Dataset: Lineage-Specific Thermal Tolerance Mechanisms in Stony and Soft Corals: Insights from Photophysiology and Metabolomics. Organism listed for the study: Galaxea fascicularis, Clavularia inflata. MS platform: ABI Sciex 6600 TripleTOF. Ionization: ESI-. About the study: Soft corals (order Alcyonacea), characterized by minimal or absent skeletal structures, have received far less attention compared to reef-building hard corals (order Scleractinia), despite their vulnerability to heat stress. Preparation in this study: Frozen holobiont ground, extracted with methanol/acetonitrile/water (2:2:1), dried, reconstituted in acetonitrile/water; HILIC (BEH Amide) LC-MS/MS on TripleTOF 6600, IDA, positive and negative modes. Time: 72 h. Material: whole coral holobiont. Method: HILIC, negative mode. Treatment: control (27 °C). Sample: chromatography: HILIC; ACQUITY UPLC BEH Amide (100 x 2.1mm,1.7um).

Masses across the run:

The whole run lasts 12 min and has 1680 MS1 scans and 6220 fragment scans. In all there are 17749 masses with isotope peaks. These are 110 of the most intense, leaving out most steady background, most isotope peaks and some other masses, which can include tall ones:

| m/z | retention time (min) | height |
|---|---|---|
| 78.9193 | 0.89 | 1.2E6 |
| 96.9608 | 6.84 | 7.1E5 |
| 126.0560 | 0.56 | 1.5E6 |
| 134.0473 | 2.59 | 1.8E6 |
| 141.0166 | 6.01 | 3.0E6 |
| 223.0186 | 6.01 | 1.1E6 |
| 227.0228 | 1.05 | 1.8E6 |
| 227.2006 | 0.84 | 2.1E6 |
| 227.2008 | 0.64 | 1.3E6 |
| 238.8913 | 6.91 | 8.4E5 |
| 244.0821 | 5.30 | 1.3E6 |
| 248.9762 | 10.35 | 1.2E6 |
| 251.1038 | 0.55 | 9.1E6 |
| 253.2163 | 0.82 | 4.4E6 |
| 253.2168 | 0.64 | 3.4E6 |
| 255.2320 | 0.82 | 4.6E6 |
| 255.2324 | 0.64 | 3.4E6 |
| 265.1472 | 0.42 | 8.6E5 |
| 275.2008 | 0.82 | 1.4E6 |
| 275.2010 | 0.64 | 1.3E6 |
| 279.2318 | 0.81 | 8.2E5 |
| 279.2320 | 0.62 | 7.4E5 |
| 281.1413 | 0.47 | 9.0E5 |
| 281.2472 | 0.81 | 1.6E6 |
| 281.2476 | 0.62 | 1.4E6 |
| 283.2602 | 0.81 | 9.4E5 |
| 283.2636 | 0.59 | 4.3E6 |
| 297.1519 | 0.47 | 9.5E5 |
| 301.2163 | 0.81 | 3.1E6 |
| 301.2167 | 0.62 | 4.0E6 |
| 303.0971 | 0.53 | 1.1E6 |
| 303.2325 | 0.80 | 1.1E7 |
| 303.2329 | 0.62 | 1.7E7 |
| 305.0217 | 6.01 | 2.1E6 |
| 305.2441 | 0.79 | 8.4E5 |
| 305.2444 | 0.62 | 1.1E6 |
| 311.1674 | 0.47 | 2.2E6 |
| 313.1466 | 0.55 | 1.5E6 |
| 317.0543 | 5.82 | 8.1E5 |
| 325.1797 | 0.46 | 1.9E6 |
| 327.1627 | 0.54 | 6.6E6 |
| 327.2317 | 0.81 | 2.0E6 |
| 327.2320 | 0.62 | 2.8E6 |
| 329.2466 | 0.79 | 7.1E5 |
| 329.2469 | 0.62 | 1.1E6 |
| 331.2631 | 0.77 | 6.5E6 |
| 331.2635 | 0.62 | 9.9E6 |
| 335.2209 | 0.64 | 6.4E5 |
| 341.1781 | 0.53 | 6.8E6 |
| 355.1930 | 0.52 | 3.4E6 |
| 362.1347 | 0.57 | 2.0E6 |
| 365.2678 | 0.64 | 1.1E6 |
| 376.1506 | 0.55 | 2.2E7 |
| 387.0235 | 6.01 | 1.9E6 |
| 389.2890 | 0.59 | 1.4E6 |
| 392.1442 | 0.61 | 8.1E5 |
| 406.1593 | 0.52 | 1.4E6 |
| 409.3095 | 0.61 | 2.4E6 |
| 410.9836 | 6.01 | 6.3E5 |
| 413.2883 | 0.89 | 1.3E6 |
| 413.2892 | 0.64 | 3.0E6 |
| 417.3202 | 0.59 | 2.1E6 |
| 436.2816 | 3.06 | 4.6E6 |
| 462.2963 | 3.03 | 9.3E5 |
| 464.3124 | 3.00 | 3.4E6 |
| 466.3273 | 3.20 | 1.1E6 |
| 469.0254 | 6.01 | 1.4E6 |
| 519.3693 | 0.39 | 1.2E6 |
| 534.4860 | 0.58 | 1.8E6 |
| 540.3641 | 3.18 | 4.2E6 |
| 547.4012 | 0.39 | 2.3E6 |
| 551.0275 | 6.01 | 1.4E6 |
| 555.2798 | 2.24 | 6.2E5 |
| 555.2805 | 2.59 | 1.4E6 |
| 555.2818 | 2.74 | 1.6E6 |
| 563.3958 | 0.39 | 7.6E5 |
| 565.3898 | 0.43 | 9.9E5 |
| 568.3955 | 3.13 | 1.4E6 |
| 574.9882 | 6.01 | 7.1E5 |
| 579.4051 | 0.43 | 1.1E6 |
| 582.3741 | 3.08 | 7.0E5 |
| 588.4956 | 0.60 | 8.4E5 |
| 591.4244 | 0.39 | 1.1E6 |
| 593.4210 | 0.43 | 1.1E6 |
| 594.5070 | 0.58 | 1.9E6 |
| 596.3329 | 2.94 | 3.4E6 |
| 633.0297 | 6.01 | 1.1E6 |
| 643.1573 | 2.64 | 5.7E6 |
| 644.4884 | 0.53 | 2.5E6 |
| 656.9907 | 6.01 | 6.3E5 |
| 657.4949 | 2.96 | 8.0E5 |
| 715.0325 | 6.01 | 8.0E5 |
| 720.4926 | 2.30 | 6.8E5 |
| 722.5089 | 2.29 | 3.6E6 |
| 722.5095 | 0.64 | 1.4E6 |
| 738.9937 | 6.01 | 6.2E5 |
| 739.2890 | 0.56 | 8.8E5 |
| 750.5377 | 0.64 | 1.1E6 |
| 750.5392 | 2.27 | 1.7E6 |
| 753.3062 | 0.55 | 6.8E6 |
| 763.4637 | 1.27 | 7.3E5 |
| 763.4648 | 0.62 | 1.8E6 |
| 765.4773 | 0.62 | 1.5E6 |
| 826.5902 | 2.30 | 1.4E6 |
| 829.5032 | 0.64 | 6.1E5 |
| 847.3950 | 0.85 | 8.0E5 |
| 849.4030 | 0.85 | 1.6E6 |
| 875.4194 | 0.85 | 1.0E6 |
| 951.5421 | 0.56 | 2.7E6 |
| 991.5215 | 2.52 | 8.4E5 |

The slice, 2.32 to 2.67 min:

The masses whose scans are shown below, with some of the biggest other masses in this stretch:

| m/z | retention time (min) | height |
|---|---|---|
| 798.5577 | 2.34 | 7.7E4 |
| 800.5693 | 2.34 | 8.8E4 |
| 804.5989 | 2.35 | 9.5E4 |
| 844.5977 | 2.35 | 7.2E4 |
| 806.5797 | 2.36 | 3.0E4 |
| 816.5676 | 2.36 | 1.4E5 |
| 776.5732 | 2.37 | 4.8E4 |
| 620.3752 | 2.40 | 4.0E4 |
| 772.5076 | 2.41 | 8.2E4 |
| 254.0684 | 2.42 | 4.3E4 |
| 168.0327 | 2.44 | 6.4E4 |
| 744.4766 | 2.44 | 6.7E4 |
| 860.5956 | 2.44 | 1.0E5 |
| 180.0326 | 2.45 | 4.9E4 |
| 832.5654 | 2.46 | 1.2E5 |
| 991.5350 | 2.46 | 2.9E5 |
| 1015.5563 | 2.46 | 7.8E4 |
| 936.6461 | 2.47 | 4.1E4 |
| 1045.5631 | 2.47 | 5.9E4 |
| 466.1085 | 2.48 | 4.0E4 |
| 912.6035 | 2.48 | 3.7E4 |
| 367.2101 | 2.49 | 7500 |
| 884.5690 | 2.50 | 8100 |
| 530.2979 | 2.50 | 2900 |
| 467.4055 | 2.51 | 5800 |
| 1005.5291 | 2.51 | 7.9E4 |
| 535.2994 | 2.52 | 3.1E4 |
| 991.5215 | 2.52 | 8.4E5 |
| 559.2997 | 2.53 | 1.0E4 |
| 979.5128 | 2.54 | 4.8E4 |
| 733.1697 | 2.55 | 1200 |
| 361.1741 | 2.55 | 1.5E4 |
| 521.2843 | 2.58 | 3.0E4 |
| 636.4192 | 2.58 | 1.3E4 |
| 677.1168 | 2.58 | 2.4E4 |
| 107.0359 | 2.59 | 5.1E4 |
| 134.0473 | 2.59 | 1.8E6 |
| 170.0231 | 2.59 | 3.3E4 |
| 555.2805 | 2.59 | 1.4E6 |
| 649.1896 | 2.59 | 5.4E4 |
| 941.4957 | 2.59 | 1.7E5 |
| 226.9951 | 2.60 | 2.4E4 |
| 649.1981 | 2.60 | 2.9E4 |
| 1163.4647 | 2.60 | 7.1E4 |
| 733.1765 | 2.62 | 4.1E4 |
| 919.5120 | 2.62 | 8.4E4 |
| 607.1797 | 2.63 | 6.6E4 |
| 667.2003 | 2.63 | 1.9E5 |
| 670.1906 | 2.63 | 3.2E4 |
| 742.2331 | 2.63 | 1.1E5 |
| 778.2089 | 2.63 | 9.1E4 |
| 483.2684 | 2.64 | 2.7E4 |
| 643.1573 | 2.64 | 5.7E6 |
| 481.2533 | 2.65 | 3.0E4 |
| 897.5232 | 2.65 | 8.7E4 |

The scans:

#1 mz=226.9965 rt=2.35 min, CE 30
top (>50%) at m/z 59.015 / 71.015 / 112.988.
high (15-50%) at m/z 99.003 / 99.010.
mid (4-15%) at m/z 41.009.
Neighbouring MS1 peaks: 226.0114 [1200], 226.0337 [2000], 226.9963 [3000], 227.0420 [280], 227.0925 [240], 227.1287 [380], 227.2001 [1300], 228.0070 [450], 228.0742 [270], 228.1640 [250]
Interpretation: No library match. No formula scored well. By mass alone: 99.010 C4H3O3-, 71.015 C3H3O2-, 59.015 C2H3O2-.

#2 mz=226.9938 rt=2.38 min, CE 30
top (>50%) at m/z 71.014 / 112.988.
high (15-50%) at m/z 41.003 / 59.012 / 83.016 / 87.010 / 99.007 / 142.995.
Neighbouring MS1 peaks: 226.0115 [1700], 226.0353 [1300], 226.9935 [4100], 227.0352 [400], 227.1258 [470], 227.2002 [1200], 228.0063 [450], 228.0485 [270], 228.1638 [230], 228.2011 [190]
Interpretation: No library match. No formula scored well. By mass alone: 41.003 C2HO-.

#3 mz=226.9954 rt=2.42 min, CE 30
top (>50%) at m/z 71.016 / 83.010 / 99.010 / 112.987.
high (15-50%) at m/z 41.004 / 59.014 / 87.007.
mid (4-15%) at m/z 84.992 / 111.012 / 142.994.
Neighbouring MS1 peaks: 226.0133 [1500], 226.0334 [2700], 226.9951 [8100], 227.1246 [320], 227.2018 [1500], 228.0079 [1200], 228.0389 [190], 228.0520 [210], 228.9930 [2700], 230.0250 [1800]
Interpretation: Best ion formula, uncertain: C6H8ClO7-. Another ion of the same compound would help confirm this.
Assigned peaks:
41.004 = C2HO-
59.014 = C2H3O2-
71.016 = C3H3O2-
84.992 = C3HO3-
87.007 = C3H3O3-
99.010 = C4H3O3-
112.987 = C4HO4-

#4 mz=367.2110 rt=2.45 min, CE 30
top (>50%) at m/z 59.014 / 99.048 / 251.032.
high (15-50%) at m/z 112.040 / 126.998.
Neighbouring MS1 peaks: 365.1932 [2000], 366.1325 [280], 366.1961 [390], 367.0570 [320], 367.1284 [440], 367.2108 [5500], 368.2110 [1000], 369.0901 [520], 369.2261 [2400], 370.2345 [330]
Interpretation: Best ion formula, uncertain: C20H31O6-. Much of the strong signal is not assigned to this ion.

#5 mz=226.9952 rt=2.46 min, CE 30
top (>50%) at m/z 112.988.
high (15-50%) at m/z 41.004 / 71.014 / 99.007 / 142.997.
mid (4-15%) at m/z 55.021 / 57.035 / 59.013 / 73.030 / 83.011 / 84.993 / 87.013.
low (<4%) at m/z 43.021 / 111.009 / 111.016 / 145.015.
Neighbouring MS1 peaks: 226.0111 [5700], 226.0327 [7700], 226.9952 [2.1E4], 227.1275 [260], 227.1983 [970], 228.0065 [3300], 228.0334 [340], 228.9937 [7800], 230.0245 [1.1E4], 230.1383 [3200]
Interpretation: Best ion formula, uncertain: C6H8ClO7-.
Possible structures for C6H8O7 [M+Cl]- (probability):
5-[(1S)-1,2-dihydroxyethyl]-3,4,5-trihydroxyfuran-2-one, O=C1OC(O)(C(O)CO)C(O)=C1O (9%)
O=C1OC(C(O)CO)C(O)=C1OO (6%)
other (85%)
Assigned peaks:
41.004 = C2HO-
57.035 = C3H5O-
59.013 = C2H3O2-
71.014 = C3H3O2-
73.030 = C3H5O2-
84.993 = C3HO3-
99.007 = C4H3O3-
112.988 = C4HO4-
142.997 = C5H3O5-

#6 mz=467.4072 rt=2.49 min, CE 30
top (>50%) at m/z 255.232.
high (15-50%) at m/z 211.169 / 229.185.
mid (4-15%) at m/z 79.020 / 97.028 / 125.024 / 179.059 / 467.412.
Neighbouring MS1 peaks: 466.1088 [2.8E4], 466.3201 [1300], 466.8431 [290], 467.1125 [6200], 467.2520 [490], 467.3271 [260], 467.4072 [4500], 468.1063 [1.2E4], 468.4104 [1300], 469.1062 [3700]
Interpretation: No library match. Tentative formulas, best first: C29H55O4- 0.90. If C29H55O4-: peaks explained: 255.232 C16H31O2-, 211.169 C13H23O2-, 125.024 C6H5O3-, 97.028 C5H5O2-, 79.020 C5H3O-. The spectrum may be mixed.

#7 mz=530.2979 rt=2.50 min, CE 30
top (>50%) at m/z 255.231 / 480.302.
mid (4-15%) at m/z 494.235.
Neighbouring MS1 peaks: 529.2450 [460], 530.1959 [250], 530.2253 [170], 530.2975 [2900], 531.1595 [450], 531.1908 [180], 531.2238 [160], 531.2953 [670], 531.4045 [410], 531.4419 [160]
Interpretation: The ion is C24H50ClNO7P-.

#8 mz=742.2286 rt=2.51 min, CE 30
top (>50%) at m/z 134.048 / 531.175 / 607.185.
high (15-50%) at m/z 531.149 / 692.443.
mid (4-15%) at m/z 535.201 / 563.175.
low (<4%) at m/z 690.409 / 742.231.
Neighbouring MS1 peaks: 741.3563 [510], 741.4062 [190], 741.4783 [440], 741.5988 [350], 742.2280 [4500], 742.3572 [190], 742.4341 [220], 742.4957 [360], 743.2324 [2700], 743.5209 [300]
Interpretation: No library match. Tentative formulas, best first: C29H45NO19P- 0.53. The first would be C29H46NO19P as [M-H]-.

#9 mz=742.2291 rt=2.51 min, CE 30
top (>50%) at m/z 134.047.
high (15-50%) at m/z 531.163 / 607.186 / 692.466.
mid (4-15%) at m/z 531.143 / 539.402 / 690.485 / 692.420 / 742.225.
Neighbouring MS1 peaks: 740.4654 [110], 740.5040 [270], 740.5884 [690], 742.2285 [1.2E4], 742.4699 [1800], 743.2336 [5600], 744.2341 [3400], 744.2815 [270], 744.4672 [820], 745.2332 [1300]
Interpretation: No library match. Tentative formulas, best first: C36H40NO16- 0.19.

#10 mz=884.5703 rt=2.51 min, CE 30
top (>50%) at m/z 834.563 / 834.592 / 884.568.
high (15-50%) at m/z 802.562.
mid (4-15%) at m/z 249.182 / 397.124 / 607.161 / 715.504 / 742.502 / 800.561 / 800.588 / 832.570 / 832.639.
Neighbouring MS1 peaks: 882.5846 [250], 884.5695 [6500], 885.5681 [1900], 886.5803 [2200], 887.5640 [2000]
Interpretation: Best ion formula, uncertain: C47H83NO12P-. Another ion of the same compound would help confirm this.

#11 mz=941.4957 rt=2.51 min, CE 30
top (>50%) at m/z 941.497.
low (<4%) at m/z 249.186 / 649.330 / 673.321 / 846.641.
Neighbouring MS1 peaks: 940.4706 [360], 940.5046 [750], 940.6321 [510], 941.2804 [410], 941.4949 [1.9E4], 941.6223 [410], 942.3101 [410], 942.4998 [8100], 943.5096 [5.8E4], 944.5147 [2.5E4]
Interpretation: Best ion formula, uncertain: C49H79ClO13P-. Another ion of the same compound would help confirm this.

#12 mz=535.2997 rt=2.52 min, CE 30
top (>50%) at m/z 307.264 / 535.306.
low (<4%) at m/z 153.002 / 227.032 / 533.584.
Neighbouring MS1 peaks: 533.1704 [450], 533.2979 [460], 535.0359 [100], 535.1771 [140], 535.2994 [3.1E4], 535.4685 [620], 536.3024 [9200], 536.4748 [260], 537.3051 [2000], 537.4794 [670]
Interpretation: A weak lead: LPG 20:2, C26H49O9P, [M-H]-.
Assigned peaks:
307.264 = C20H35O2-
535.306 = precursor

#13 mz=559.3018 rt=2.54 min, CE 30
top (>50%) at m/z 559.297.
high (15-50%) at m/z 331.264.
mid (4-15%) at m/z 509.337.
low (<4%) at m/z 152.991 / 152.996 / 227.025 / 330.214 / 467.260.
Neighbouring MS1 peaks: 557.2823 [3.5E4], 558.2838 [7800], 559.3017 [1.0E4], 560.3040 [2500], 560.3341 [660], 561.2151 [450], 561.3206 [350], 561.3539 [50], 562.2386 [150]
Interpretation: A weak lead: LPG 22:4, C28H49O9P, [M-H]-.
Assigned peaks:
331.264 = C22H35O2-
559.297 = precursor

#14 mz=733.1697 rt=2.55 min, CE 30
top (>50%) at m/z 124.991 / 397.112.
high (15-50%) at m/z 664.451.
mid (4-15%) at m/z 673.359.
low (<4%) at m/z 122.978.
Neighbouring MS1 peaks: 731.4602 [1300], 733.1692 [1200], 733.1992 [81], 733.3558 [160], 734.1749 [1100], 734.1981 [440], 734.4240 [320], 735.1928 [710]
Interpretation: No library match. No formula scored well.

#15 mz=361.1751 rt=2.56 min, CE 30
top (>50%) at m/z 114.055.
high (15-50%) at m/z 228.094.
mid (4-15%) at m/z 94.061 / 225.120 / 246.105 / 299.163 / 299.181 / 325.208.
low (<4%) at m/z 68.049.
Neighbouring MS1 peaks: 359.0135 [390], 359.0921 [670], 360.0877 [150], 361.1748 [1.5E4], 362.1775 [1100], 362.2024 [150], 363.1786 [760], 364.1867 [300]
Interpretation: Best ion formula, uncertain: C19H25N2O5-. A better scan would help confirm this.
Assigned peaks:
114.055 = C5H8NO2-

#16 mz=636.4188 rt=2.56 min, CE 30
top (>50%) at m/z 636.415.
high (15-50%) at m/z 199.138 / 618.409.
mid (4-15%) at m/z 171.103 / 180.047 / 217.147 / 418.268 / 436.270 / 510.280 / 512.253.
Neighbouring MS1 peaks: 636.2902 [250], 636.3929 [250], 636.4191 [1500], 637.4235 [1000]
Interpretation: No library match. Tentative formulas, best first: C32H63NO9P- 0.44; C39H58NO6- 0.24; C34H58N3O8- 0.21. Precursor loses H2O to 618.409.

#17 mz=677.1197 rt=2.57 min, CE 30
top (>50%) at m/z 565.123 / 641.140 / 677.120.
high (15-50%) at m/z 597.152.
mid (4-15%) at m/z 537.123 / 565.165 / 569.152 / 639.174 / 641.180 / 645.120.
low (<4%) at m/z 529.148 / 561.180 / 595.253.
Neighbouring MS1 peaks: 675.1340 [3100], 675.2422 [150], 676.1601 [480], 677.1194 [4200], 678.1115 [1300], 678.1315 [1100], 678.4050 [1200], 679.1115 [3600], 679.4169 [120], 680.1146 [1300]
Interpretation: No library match. No formula scored well. Precursor loses HCl to 641.140, HPO3 to 597.152.

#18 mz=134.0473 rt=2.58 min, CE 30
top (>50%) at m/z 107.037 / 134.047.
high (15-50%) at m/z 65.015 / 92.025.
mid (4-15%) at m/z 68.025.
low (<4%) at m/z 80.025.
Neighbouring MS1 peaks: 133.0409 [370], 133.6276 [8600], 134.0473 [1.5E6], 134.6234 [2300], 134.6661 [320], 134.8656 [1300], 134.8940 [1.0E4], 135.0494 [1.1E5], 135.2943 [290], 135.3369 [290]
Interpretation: Level 2: Adenine | C5H5N5 | [M-H]- | Nc1ncnc2nc[nH]c12.
Assigned peaks:
65.015 = C3HN2- loss of C2H3N3
80.025 = C3H2N3- loss of C2H2N2
92.025 = C4H2N3- loss of CH2N2
107.037 = C4H3N4- loss of HCN
134.047 = precursor

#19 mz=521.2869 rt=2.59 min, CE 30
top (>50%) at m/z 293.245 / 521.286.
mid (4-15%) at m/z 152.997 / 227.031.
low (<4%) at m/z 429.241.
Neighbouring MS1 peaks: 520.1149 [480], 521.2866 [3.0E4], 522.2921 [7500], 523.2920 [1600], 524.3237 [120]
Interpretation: Lipid: LPG 19:2 (C25H47O9P, [M-H]-).
Assigned peaks:
152.997 = C3H6O5P-
227.031 = C6H12O7P-
293.245 = C19H33O2-
521.286 = precursor

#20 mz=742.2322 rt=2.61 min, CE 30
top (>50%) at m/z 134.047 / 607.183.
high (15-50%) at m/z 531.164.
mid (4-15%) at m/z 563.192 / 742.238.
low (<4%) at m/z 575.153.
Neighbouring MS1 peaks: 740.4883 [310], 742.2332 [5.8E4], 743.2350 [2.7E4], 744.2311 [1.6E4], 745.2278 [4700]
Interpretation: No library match. Tentative formulas, best first: C36H40NO16- 0.33; C29H44NO21- 0.16.

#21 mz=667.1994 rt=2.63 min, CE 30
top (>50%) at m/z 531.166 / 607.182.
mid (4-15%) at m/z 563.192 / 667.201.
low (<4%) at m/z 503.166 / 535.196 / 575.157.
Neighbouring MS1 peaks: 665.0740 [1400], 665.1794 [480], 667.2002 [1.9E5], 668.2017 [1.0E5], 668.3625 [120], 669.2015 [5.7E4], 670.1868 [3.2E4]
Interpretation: Best ion formula, uncertain: C34H35O14-.
Assigned peaks:
563.192 = C31H31O10-
607.182 = C32H31O12- loss of C2H4O2
667.201 = precursor

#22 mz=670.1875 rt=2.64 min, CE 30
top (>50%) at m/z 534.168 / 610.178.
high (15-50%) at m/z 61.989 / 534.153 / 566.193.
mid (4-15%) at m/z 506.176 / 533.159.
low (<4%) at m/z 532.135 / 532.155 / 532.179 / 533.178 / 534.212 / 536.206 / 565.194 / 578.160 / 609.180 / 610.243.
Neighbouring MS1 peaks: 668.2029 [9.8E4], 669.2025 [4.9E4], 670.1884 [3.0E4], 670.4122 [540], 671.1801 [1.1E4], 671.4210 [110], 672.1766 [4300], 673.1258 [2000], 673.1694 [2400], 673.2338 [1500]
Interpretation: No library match. Tentative formulas, best first: C36H32NO12- 0.11.

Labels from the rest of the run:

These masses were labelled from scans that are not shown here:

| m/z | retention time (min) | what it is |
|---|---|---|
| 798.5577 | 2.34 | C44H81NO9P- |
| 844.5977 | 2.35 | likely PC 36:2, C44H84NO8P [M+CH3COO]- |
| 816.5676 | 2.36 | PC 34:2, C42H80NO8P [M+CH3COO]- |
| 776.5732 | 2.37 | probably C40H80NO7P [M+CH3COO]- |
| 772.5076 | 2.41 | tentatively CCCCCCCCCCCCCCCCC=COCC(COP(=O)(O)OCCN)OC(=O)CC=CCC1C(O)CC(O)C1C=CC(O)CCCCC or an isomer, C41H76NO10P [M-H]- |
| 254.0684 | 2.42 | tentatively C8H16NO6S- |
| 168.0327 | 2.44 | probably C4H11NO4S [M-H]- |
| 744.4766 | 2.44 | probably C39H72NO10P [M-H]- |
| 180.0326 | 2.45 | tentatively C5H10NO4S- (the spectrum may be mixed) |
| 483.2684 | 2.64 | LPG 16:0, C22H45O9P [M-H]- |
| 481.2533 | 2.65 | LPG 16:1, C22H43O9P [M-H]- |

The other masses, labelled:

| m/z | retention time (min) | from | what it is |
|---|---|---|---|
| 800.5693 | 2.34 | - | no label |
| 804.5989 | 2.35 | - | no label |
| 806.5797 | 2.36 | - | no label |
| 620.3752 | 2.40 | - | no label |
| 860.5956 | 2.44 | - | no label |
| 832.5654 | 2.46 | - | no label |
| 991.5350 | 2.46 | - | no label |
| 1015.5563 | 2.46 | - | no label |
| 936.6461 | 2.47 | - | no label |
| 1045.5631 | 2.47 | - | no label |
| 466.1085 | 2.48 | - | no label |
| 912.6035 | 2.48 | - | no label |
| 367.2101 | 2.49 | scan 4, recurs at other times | tentatively C20H31O6- (the spectrum may be mixed) (perhaps background, or a peak's tail) |
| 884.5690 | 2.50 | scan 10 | tentatively C47H83NO12P- |
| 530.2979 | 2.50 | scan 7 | probably C24H50ClNO7P- |
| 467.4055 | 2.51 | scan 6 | no label |
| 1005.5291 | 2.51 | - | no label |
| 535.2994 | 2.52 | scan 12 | tentatively LPG 20:2, C26H49O9P [M-H]- |
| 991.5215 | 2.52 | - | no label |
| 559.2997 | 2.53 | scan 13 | tentatively LPG 22:4, C28H49O9P [M-H]- |
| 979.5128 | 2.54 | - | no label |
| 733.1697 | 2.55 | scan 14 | no label |
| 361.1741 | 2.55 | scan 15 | tentatively C19H25N2O5- |
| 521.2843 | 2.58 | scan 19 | LPG 19:2, C25H47O9P [M-H]- |
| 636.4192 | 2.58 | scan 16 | no label |
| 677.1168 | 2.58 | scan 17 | no label |
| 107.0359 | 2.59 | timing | probably an in-source fragment of the molecule that gives 134.0473 (putatively Adenine) |
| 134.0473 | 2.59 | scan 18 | putatively Adenine, C5H5N5 [M-H]- |
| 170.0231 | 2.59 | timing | probably [M+Cl]- of the molecule that gives 134.0473 (putatively Adenine) |
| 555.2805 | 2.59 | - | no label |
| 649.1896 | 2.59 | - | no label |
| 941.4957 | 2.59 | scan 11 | tentatively C49H79ClO13P- |
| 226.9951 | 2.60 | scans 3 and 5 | tentatively C6H8ClO7- |
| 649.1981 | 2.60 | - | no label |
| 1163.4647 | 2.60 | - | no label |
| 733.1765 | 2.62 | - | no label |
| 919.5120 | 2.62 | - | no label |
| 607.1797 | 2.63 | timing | probably an in-source fragment of the molecule that gives 667.2003 (tentatively C34H35O14-) |
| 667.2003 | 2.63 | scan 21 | tentatively C34H35O14- |
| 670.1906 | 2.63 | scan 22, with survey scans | probably an isotope peak of 667.2003 |
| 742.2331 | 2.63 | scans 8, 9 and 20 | no label |
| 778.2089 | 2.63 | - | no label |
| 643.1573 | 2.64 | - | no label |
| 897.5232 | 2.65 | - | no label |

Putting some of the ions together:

- At 2.59 min, 3 masses probably come from one molecule, putatively Adenine (C5H5N5): 134.0473 [M-H]-, 170.0231 [M+Cl]- and 107.0359 fragment.